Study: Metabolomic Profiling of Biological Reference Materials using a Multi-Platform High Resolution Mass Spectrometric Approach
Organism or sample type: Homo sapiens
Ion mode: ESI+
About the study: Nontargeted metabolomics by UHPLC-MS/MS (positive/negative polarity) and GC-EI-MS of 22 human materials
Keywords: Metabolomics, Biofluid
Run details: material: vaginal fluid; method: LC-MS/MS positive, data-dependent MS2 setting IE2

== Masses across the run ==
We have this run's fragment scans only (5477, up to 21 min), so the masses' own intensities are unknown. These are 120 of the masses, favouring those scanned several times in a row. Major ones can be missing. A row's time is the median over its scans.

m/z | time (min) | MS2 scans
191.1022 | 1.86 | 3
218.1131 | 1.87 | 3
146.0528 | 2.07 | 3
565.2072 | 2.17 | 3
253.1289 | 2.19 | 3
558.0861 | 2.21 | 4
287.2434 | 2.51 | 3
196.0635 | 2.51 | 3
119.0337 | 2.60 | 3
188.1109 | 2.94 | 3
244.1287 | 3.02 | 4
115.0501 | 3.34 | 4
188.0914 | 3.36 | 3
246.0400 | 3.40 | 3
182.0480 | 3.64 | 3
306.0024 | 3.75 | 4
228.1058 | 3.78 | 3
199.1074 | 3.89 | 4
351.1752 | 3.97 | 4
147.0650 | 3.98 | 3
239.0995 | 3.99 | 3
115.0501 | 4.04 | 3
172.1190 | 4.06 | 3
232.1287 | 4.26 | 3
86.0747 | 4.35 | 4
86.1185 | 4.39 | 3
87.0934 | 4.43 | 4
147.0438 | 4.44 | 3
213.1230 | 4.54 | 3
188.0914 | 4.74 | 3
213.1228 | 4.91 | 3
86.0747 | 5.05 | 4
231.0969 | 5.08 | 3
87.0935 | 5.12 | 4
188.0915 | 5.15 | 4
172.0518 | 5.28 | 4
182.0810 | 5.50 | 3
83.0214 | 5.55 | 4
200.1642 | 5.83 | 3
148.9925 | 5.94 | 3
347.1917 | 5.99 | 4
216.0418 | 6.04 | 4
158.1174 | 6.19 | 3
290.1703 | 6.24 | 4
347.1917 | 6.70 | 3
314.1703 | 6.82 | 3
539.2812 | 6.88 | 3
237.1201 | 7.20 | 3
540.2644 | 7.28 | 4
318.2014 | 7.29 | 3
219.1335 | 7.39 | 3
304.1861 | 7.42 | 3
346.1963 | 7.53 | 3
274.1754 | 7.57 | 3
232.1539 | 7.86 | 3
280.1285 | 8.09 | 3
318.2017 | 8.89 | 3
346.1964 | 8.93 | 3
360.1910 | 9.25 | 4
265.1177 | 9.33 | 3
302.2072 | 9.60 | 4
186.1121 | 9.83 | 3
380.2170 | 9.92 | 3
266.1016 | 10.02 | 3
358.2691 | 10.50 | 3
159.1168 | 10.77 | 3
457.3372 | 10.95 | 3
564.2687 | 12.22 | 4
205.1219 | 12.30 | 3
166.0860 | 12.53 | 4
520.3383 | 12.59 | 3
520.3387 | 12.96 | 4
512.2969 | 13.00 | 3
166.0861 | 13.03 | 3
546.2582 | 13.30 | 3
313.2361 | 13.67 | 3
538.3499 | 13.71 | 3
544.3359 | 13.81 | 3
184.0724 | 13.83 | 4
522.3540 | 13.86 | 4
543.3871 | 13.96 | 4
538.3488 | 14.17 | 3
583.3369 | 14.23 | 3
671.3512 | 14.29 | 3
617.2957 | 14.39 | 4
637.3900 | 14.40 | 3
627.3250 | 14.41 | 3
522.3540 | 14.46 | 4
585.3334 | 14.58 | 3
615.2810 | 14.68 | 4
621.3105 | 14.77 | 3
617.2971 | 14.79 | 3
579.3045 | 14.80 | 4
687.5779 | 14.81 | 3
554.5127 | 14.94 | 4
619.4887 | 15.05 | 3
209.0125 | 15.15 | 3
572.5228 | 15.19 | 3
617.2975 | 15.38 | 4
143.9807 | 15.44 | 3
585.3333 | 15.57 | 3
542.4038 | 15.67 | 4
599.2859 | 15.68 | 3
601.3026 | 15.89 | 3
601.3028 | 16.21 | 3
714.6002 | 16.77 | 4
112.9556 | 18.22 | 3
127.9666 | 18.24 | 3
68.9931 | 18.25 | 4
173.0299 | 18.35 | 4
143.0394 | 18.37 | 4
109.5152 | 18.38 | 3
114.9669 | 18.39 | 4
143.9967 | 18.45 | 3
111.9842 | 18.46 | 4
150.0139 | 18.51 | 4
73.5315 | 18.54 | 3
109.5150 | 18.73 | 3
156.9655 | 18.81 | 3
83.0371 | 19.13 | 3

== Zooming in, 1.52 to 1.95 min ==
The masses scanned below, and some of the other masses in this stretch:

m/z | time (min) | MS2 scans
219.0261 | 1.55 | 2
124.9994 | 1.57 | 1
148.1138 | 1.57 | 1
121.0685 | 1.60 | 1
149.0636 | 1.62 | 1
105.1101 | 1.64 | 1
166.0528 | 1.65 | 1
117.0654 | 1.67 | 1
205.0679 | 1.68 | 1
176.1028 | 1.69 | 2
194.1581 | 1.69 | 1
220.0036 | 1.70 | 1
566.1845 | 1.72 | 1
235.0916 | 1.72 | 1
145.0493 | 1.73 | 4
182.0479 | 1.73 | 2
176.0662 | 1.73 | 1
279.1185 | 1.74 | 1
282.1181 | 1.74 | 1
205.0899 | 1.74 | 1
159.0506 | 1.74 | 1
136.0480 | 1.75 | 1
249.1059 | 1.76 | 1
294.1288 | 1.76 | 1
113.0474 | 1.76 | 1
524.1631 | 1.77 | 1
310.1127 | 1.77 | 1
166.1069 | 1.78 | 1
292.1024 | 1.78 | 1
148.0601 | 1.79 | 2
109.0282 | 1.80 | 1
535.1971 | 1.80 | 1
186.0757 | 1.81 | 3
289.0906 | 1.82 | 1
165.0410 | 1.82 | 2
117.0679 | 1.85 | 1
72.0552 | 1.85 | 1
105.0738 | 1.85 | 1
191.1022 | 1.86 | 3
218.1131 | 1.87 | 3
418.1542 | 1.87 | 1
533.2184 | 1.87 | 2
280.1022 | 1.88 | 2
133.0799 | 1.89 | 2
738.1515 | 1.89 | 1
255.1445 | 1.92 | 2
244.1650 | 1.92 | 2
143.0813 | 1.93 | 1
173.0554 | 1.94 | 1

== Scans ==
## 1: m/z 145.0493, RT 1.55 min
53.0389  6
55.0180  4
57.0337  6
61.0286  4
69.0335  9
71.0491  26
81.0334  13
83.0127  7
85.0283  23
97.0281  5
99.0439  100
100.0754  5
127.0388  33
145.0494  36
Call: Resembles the [M+H-H2O]+ spectrum of Monomethyl glutaric acid (COC(=O)CCCC(=O)O, m/z 129.0546); the precursor differs by +O. Ion formula C6H9O4+. Probably an extra oxygen (hydroxylated or oxidized form); the site is not known. Treat the relationship as a lead only.
Peak formulas, by exact mass:
145.0494: C6H9O4+ precursor
127.0388: C6H7O3+ loss of H2O
99.0439: C5H7O2+ loss of CH2O2
97.0281: C5H5O2+ loss of CH4O2
85.0283: C4H5O2+ loss of C2H4O2
81.0334: C5H5O+ loss of CH2O2 + H2O
71.0491: C4H7O+ loss of C2H2O3
69.0335: C4H5O+ loss of C2H4O3
61.0286: C2H5O2+ loss of C4H4O2
57.0337: C3H5O+ loss of C3H4O3
55.0180: C3H3O+ loss of C3H6O3
53.0389: C4H5+ loss of C2H4O4

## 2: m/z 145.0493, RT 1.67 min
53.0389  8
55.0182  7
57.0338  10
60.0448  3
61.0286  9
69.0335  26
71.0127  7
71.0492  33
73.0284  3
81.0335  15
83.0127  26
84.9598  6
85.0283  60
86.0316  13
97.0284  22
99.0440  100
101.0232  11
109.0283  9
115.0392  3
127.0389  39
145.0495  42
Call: Level 3: related to the [M+H-H2O]+ ion of Monomethyl glutaric acid, COC(=O)CCCC(=O)O, with +O (+15.9949 Da). Ion formula C6H9O4+. Reads as an extra oxygen (hydroxylated or oxidized form). The link is tentative.
Peak formulas, by exact mass:
145.0495: C6H9O4+ precursor
127.0389: C6H7O3+ loss of H2O
115.0392: C5H7O3+ loss of CH2O
101.0232: C4H5O3+ loss of C2H4O
99.0440: C5H7O2+ loss of CH2O2
97.0284: C5H5O2+ loss of CH4O2
85.0283: C4H5O2+ loss of C2H4O2
81.0335: C5H5O+ loss of CH2O2 + H2O
73.0284: C3H5O2+ loss of C3H4O2
71.0492: C4H7O+ loss of C2H2O3
71.0127: C3H3O2+ loss of C3H6O2
69.0335: C4H5O+ loss of C2H4O3
61.0286: C2H5O2+ loss of C4H4O2
57.0338: C3H5O+ loss of C3H4O3
55.0182: C3H3O+ loss of C3H6O3
53.0389: C4H5+ loss of C2H4O4

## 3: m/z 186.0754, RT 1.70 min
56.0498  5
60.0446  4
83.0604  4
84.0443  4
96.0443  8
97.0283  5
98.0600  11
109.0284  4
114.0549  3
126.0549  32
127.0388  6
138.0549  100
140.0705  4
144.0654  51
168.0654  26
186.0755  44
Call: Ion formula C8H12NO4+; adduct and structure open. Confidence 1.00. Class: Organooxygen compounds.
Peak formulas, by exact mass:
186.0755: C8H12NO4+ precursor
168.0654: C8H10NO3+ loss of H2O
144.0654: C6H10NO3+ loss of C2H2O
140.0705: C7H10NO2+ loss of CH2O2
138.0549: C7H8NO2+ loss of CH4O2
127.0388: C6H7O3+ loss of C2H5NO
126.0549: C6H8NO2+ loss of C2H4O2
109.0284: C6H5O2+ loss of C2H7NO2
98.0600: C5H8NO+ loss of C3H4O3
97.0283: C5H5O2+ loss of C3H7NO2
96.0443: C5H6NO+ loss of C3H6O3
60.0446: C2H6NO+ loss of C6H6O3
56.0498: C3H6N+ loss of C5H6O4

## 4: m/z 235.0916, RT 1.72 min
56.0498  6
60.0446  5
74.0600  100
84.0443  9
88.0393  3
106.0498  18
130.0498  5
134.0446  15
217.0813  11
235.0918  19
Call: Level 3: related to the [M+H]+ ion of gamma-Glu-Thr-Gly, CC(O)C(NC(=O)CCC(N)C(=O)O)C(=O)NCC(=O)O, with -C3H5NO (-71.0371 Da). Likely C8H14N2O6, observed as [M+H]+. The link is tentative.
Peak formulas, by exact mass:
235.0918: C8H15N2O6+ precursor
217.0813: C8H13N2O5+ loss of H2O
130.0498: C5H8NO3+ loss of C3H7NO3
106.0498: C3H8NO3+ loss of C5H7NO3
88.0393: C3H6NO2+ loss of C5H9NO4
84.0443: C4H6NO+ loss of C4H9NO5
74.0600: C3H8NO+ loss of C5H7NO5
56.0498: C3H6N+ loss of C5H9NO6

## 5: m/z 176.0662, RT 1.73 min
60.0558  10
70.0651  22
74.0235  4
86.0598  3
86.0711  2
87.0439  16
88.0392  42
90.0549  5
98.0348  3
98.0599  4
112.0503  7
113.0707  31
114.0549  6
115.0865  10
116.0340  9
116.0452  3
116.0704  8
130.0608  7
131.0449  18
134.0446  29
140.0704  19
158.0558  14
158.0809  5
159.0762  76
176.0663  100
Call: Tentatively Guanidinosuccinate, N=C(N)NC(CC(=O)O)C(=O)O (C5H9N3O4, [M+H]+). Confidence 0.67. Class: Carboxylic acids and derivatives.
Ranked candidates for C5H9N3O4 [M+H]+:
Guanidinosuccinate, N=C(N)NC(CC(=O)O)C(=O)O 0.67
other 0.33
Peak formulas, by exact mass:
176.0663: C5H10N3O4+ precursor
158.0558: C5H8N3O3+ loss of H2O
134.0446: C4H8NO4+ loss of CH2N2
131.0449: C4H7N2O3+ loss of CH3NO
130.0608: C4H8N3O2+ loss of CH2O2
116.0340: C4H6NO3+ loss of CH4N2O
112.0503: C4H6N3O+ loss of CH2O2 + H2O
90.0549: C3H8NO2+ loss of C2H2N2O2
88.0392: C3H6NO2+ loss of C2H4N2O2
87.0439: C4H7O2+ loss of CH3N3O2
86.0598: C4H8NO+ loss of CH2N2O3
74.0235: C2H4NO2+ loss of C3H6N2O2
70.0651: C4H8N+ loss of CH2N2O4

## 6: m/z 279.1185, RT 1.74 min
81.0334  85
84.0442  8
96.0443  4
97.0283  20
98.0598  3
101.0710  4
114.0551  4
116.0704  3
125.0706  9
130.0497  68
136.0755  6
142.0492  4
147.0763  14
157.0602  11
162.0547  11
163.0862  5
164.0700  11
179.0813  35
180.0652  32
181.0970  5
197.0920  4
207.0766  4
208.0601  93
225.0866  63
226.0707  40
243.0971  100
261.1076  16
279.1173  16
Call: Likely formula C10H18N2O7 ([M+H]+, ion C10H19N2O7+). Confidence 0.96. Class: Carboxylic acids and derivatives.
Peak formulas, by exact mass:
279.1173: C10H19N2O7+ precursor
261.1076: C10H17N2O6+ loss of H2O
243.0971: C10H15N2O5+ loss of 2 H2O
226.0707: C10H12NO5+ loss of 2 H2O + NH3
225.0866: C10H13N2O4+ loss of 3 H2O
208.0601: C10H10NO4+
197.0920: C9H13N2O3+
181.0970: C9H13N2O2+
180.0652: C9H10NO3+
179.0813: C9H11N2O2+
164.0700: C9H10NO2+
163.0862: C9H11N2O+
162.0547: C9H8NO2+
157.0602: C6H9N2O3+ loss of C4H10O4
147.0763: C5H11N2O3+ loss of C5H8O4
136.0755: C8H10NO+
130.0497: C5H8NO3+ loss of C5H11NO4
125.0706: C6H9N2O+ loss of C4H10O6
97.0283: C5H5O2+ loss of C5H14N2O5
84.0442: C4H6NO+ loss of C6H13NO6
81.0334: C5H5O+ loss of C5H14N2O6

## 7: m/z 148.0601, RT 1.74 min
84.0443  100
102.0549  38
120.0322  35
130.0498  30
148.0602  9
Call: Ion formula C5H10NO4+; adduct and structure open. Confidence 1.00.
Peak formulas, by exact mass:
148.0602: C5H10NO4+ precursor
130.0498: C5H8NO3+ loss of H2O
102.0549: C4H8NO2+ loss of CH2O2
84.0443: C4H6NO+ loss of CH2O2 + H2O

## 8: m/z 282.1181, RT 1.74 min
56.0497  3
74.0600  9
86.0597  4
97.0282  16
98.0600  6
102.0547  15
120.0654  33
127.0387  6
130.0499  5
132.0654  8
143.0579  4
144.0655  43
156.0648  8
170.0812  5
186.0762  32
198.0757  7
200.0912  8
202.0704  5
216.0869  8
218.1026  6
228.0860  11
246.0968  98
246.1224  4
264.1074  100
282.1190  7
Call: Likely formula C10H19NO8 ([M+H]+, ion C10H20NO8+). Confidence 0.99.
Ranked candidates for C10H19NO8 [M+H]+:
CC(O)C(NCC1(O)OCC(O)C(O)C1O)C(=O)O 0.09
CC(O)C(NCC(=O)C(O)C(O)C(O)CO)C(=O)O 0.06
CC(O)C(NC(C=O)C(O)C(O)C(O)CO)C(=O)O (in silico) 0.06
N-(1-Deoxy-1-fructosyl)threonine, CC(O)C(NCC1(O)OC(CO)C(O)C1O)C(=O)O 0.04
other 0.75
Peak formulas, by exact mass:
282.1190: C10H20NO8+ precursor
264.1074: C10H18NO7+ loss of H2O
246.0968: C10H16NO6+ loss of 2 H2O
228.0860: C10H14NO5+ loss of 3 H2O
218.1026: C9H16NO5+ loss of CH2O2 + H2O
216.0869: C9H14NO5+
202.0704: C8H12NO5+
200.0912: C9H14NO4+
198.0757: C9H12NO4+
186.0762: C8H12NO4+
170.0812: C8H12NO3+
156.0648: C7H10NO3+
144.0655: C6H10NO3+ loss of C4H10O5
132.0654: C5H10NO3+ loss of C5H10O5
130.0499: C5H8NO3+ loss of C5H12O5
127.0387: C6H7O3+
120.0654: C4H10NO3+ loss of C6H10O5
102.0547: C4H8NO2+ loss of C6H12O6
98.0600: C5H8NO+ loss of C5H12O7
97.0282: C5H5O2+
86.0597: C4H8NO+ loss of C6H12O7
74.0600: C3H8NO+

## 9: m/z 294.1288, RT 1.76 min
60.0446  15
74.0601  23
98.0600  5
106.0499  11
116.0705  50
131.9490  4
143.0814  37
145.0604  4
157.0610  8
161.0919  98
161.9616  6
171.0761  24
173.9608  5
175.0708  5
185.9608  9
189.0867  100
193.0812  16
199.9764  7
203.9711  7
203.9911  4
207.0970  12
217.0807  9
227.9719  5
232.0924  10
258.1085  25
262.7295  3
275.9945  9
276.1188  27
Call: Likely formula C10H19N3O7 ([M+H]+, ion C10H20N3O7+). Confidence 1.00. Class: Polypeptides.
Ranked candidates for C10H19N3O7 [M+H]+:
Thr-Ser-Ser, CC(O)C(N)C(=O)NC(CO)C(=O)NC(CO)C(=O)O 0.44
other 0.56
Peak formulas, by exact mass:
276.1188: C10H18N3O6+ loss of H2O
258.1085: C10H16N3O5+ loss of 2 H2O
232.0924: C8H14N3O5+ loss of C2H6O2
217.0807: C8H13N2O5+ loss of C2H7NO2
207.0970: C7H15N2O5+ loss of C3H5NO2
193.0812: C6H13N2O5+ loss of C4H7NO2
189.0867: C7H13N2O4+ loss of C3H7NO3
175.0708: C6H11N2O4+ loss of C4H9NO3
171.0761: C7H11N2O3+ loss of C3H9NO4
161.0919: C6H13N2O3+ loss of C4H7NO4
157.0610: C6H9N2O3+ loss of C4H11NO4
143.0814: C6H11N2O2+ loss of C4H9NO5
116.0705: C5H10NO2+ loss of C5H10N2O5
106.0499: C3H8NO3+ loss of C7H12N2O4
98.0600: C5H8NO+ loss of C5H12N2O6
74.0601: C3H8NO+
60.0446: C2H6NO+

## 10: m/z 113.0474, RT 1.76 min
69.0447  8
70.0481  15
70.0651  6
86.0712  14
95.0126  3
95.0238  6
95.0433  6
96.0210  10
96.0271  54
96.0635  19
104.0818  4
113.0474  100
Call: Losses from the precursor: NH3 to 96.0210. Small ions: 69.0447 C3H5N2+.

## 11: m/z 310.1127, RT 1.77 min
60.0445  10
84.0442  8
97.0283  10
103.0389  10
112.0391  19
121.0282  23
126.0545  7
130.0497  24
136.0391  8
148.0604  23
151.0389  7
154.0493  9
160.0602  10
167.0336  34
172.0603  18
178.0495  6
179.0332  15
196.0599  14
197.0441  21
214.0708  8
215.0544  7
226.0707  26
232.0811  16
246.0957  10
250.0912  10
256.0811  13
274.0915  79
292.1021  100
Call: Tentatively N-acetylneuraminate, CC(=O)NC1C(O)CC(O)(C(=O)O)OC1C(O)C(O)CO (C11H19NO9, [M+H]+). Confidence 0.51. Class: Organooxygen compounds.
Ranked candidates for C11H19NO9 [M+H]+:
N-acetylneuraminate, CC(=O)NC1C(O)CC(O)(C(=O)O)OC1C(O)C(O)CO 0.51
Aceneuramic acid, CC(=O)NC(C(O)CC(=O)C(=O)O)C(O)C(O)C(O)CO 0.10
CC(=O)NC1C(O)CC(O)(C(=O)O)OC(CO)C(O)C1O 0.04
CC(=O)NC1C(C(=O)O)OC(C(O)C(O)CO)C(O)C1O 0.03
other 0.32
Peak formulas, by exact mass:
292.1021: C11H18NO8+ loss of H2O
274.0915: C11H16NO7+ loss of 2 H2O
256.0811: C11H14NO6+ loss of 3 H2O
250.0912: C9H16NO7+ loss of C2H4O2
232.0811: C9H14NO6+ loss of C2H6O3
226.0707: C10H12NO5+
215.0544: C9H11O6+
214.0708: C9H12NO5+
197.0441: C9H9O5+
196.0599: C9H10NO4+
179.0332: C9H7O4+
178.0495: C9H8NO3+
172.0603: C7H10NO4+ loss of C4H10O5
167.0336: C8H7O4+
160.0602: C6H10NO4+ loss of C5H10O5
154.0493: C7H8NO3+
151.0389: C8H7O3+
148.0604: C5H10NO4+ loss of C6H10O5
136.0391: C7H6NO2+
130.0497: C5H8NO3+ loss of C6H12O6
126.0545: C6H8NO2+ loss of C5H12O7
121.0282: C7H5O2+
112.0391: C5H6NO2+ loss of C6H14O7
103.0389: C4H7O3+
97.0283: C5H5O2+
84.0442: C4H6NO+
60.0445: C2H6NO+

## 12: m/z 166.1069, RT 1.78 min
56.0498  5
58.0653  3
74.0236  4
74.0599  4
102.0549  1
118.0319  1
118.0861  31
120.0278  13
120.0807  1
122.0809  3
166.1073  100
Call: Ion formula C6H16NO4+; adduct and structure open. Confidence 1.00.
Ranked candidates for C6H15NO4 [M+H]+:
2-hydroxy-N,N-bis(2-hydroxyethyl)ethanamine oxide, [O-][N+](CCO)(CCO)CCO 0.48
other 0.52
Peak formulas, by exact mass:
166.1073: C6H16NO4+ precursor
122.0809: C4H12NO3+ loss of C2H4O
118.0861: C5H12NO2+ loss of CH4O2
74.0599: C3H8NO+ loss of C3H8O3
74.0236: C2H4NO2+
58.0653: C3H8N+ loss of C3H8O4
56.0498: C3H6N+

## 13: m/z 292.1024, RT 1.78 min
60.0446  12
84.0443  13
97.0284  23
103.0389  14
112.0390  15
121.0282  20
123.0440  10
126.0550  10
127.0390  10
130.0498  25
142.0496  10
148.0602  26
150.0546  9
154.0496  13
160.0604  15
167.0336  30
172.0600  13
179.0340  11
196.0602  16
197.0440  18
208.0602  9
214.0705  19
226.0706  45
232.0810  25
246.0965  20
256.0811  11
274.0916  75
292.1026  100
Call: Elutes with scan 11, and the two masses fit one molecule, C11H19NO9, as [M+H]+ there and [M+H-H2O]+ here. That would make the ion C11H18NO8+.
Peak formulas, by exact mass:
292.1026: C11H18NO8+ precursor
274.0916: C11H16NO7+ loss of H2O
256.0811: C11H14NO6+ loss of 2 H2O
246.0965: C10H16NO6+ loss of CH2O2
232.0810: C9H14NO6+ loss of C2H4O2
226.0706: C10H12NO5+
214.0705: C9H12NO5+ loss of C2H6O3
208.0602: C10H10NO4+
197.0440: C9H9O5+
196.0602: C9H10NO4+
179.0340: C9H7O4+
172.0600: C7H10NO4+ loss of C4H8O4
167.0336: C8H7O4+
160.0604: C6H10NO4+ loss of C5H8O4
154.0496: C7H8NO3+ loss of C4H10O5
150.0546: C8H8NO2+
148.0602: C5H10NO4+ loss of C6H8O4
142.0496: C6H8NO3+ loss of C5H10O5
130.0498: C5H8NO3+ loss of C6H10O5
127.0390: C6H7O3+ loss of C5H11NO5
126.0550: C6H8NO2+ loss of C5H10O6
123.0440: C7H7O2+ loss of C4H11NO6
121.0282: C7H5O2+
112.0390: C5H6NO2+ loss of C6H12O6
103.0389: C4H7O3+ loss of C7H11NO5
97.0284: C5H5O2+ loss of C6H13NO6
84.0443: C4H6NO+
60.0446: C2H6NO+

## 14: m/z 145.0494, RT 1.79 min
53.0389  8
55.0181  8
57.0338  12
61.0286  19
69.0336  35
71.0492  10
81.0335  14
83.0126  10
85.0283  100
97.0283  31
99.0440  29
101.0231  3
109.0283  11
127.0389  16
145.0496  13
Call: Ion formula C6H9O4+; adduct and structure open. Confidence 1.00.
Peak formulas, by exact mass:
145.0496: C6H9O4+ precursor
127.0389: C6H7O3+ loss of H2O
109.0283: C6H5O2+ loss of 2 H2O
99.0440: C5H7O2+ loss of CH2O2
97.0283: C5H5O2+ loss of CH4O2
85.0283: C4H5O2+ loss of C2H4O2
83.0126: C4H3O2+ loss of C2H6O2
81.0335: C5H5O+ loss of CH2O2 + H2O
71.0492: C4H7O+ loss of C2H2O3
69.0336: C4H5O+ loss of C2H4O3
61.0286: C2H5O2+ loss of C4H4O2
57.0338: C3H5O+ loss of C3H4O3
55.0181: C3H3O+ loss of C3H6O3
53.0389: C4H5+ loss of C2H4O4

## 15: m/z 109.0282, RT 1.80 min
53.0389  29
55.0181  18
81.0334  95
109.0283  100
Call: Ion formula C6H5O2+; adduct and structure open. Confidence 1.00.
Peak formulas, by exact mass:
109.0283: C6H5O2+ precursor
81.0334: C5H5O+ loss of CO
55.0181: C3H3O+ loss of C3H2O
53.0389: C4H5+ loss of C2O2

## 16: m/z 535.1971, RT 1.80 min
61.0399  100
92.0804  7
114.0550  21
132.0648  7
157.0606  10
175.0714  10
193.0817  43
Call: Small ions: 157.0606 C6H9N2O3+, 132.0648 C5H10NO3+, 114.0550 C5H8NO2+. Candidate ion formulas, none certain: C18H35N2O16+, score 0.29.

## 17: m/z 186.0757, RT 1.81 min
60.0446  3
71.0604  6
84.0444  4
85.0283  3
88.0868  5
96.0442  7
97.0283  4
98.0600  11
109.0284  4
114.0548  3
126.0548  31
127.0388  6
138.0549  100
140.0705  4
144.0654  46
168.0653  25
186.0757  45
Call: Ion formula C8H12NO4+; adduct and structure open. Confidence 1.00. Class: Organooxygen compounds.
Peak formulas, by exact mass:
186.0757: C8H12NO4+ precursor
168.0653: C8H10NO3+ loss of H2O
144.0654: C6H10NO3+ loss of C2H2O
138.0549: C7H8NO2+ loss of CH4O2
127.0388: C6H7O3+ loss of C2H5NO
126.0548: C6H8NO2+ loss of C2H4O2
98.0600: C5H8NO+ loss of C3H4O3
96.0442: C5H6NO+ loss of C3H6O3
84.0444: C4H6NO+ loss of C4H6O3

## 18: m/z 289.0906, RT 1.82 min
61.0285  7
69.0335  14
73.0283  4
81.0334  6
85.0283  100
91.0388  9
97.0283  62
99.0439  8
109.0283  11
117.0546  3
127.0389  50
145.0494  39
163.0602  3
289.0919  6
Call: Ion formula C12H17O8+; adduct and structure open. Confidence 1.00.
Peak formulas, by exact mass:
289.0919: C12H17O8+ precursor
145.0494: C6H9O4+ loss of C6H8O4
127.0389: C6H7O3+ loss of C6H10O5
109.0283: C6H5O2+ loss of C6H12O6
99.0439: C5H7O2+ loss of C7H10O6
97.0283: C5H5O2+ loss of C7H12O6
91.0388: C3H7O3+ loss of C9H10O5
85.0283: C4H5O2+
81.0334: C5H5O+
73.0283: C3H5O2+
69.0335: C4H5O+
61.0285: C2H5O2+

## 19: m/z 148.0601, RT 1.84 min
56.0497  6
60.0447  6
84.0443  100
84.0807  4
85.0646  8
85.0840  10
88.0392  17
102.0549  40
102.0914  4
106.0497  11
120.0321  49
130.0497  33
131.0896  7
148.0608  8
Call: Ion formula C5H10NO4+; adduct and structure open. Confidence 1.00.
Peak formulas, by exact mass:
148.0608: C5H10NO4+ precursor
130.0497: C5H8NO3+ loss of H2O
106.0497: C3H8NO3+ loss of C2H2O
102.0549: C4H8NO2+ loss of CH2O2
88.0392: C3H6NO2+ loss of C2H4O2
84.0443: C4H6NO+ loss of CH2O2 + H2O
60.0447: C2H6NO+ loss of C3H4O3
56.0497: C3H6N+ loss of C2H4O4

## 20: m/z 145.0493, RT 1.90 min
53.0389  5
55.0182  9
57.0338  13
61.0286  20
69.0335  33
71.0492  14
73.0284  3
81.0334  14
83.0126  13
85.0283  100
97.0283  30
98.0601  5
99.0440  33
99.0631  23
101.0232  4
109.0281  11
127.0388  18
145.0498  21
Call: Ion formula C6H9O4+; adduct and structure open. Confidence 1.00.
Peak formulas, by exact mass:
145.0498: C6H9O4+ precursor
127.0388: C6H7O3+ loss of H2O
109.0281: C6H5O2+ loss of 2 H2O
99.0440: C5H7O2+ loss of CH2O2
97.0283: C5H5O2+ loss of CH4O2
85.0283: C4H5O2+ loss of C2H4O2
83.0126: C4H3O2+ loss of C2H6O2
81.0334: C5H5O+ loss of CH2O2 + H2O
71.0492: C4H7O+ loss of C2H2O3
69.0335: C4H5O+ loss of C2H4O3
61.0286: C2H5O2+ loss of C4H4O2
57.0338: C3H5O+ loss of C3H4O3
55.0182: C3H3O+ loss of C3H6O3
53.0389: C4H5+ loss of C2H4O4

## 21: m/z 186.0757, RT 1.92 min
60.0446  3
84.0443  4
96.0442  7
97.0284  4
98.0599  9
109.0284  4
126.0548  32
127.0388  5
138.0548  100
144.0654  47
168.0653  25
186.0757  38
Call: Ion formula C8H12NO4+; adduct and structure open. Confidence 1.00. Class: Organooxygen compounds.
Peak formulas, by exact mass:
186.0757: C8H12NO4+ precursor
168.0653: C8H10NO3+ loss of H2O
144.0654: C6H10NO3+ loss of C2H2O
138.0548: C7H8NO2+ loss of CH4O2
127.0388: C6H7O3+ loss of C2H5NO
126.0548: C6H8NO2+ loss of C2H4O2
98.0599: C5H8NO+ loss of C3H4O3
96.0442: C5H6NO+ loss of C3H6O3
84.0443: C4H6NO+ loss of C4H6O3

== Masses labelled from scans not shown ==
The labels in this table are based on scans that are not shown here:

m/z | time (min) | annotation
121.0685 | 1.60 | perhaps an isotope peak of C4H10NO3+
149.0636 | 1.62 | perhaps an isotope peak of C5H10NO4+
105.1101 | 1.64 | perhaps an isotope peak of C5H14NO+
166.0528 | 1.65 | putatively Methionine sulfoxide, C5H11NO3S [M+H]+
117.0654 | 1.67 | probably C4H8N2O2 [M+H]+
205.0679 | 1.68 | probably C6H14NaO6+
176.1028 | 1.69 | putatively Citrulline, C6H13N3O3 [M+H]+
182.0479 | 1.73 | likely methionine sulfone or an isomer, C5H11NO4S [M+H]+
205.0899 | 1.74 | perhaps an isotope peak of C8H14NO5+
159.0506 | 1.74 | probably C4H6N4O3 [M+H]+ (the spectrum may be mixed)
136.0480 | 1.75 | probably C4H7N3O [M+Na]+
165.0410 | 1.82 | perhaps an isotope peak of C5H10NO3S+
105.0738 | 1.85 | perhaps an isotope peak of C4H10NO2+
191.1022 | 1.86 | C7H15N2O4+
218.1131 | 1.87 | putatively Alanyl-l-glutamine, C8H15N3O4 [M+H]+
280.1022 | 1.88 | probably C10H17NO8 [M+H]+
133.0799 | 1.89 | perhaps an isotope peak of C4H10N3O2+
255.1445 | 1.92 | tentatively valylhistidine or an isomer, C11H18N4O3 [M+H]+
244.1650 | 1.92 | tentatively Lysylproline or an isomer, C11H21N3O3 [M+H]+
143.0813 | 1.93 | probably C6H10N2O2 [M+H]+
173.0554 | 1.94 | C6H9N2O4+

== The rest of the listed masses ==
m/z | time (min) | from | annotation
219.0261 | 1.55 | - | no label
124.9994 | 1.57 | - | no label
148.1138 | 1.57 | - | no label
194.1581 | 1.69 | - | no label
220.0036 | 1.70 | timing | probably [M+K]+ of the molecule that gives 182.0479 (likely methionine sulfone or an isomer)
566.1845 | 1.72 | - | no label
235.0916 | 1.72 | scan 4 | probably C8H14N2O6 [M+H]+
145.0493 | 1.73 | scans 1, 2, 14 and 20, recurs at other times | C6H9O4+ (perhaps background, or a peak's tail)
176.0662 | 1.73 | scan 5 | tentatively Guanidinosuccinate, C5H9N3O4 [M+H]+
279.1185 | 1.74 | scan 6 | probably C10H18N2O7 [M+H]+
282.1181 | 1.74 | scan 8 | probably C10H19NO8 [M+H]+
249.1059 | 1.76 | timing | probably [2M+Na]+ of the molecule that gives 136.0480 (C4H7N3O)
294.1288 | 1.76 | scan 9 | probably C10H19N3O7 [M+H]+
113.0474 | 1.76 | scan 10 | no label
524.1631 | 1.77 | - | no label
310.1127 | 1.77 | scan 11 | tentatively N-acetylneuraminate, C11H19NO9 [M+H]+
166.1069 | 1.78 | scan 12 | C6H16NO4+
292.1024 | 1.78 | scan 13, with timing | probably [M+H-H2O]+ of the molecule that gives 310.1127 (tentatively N-acetylneuraminate)
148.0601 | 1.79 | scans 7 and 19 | C5H10NO4+
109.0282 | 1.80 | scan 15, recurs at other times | C6H5O2+ (perhaps background, or a peak's tail)
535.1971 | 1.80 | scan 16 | no label
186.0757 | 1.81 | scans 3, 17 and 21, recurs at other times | C8H12NO4+ (perhaps background, or a peak's tail)
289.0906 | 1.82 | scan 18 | C12H17O8+
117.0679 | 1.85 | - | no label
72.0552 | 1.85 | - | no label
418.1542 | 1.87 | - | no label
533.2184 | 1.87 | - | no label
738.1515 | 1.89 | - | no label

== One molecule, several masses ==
- At 1.73 min, 2 masses probably come from one molecule, likely methionine sulfone or an isomer (C5H11NO4S): 182.0479 [M+H]+ and 220.0036 [M+K]+.
- At 1.75 min, 2 masses probably come from one molecule, C4H7N3O: 136.0480 [M+Na]+ and 249.1059 [2M+Na]+.
- At 1.77 min, 2 masses probably come from one molecule, tentatively N-acetylneuraminate (C11H19NO9): 310.1127 [M+H]+ and 292.1024 [M+H-H2O]+.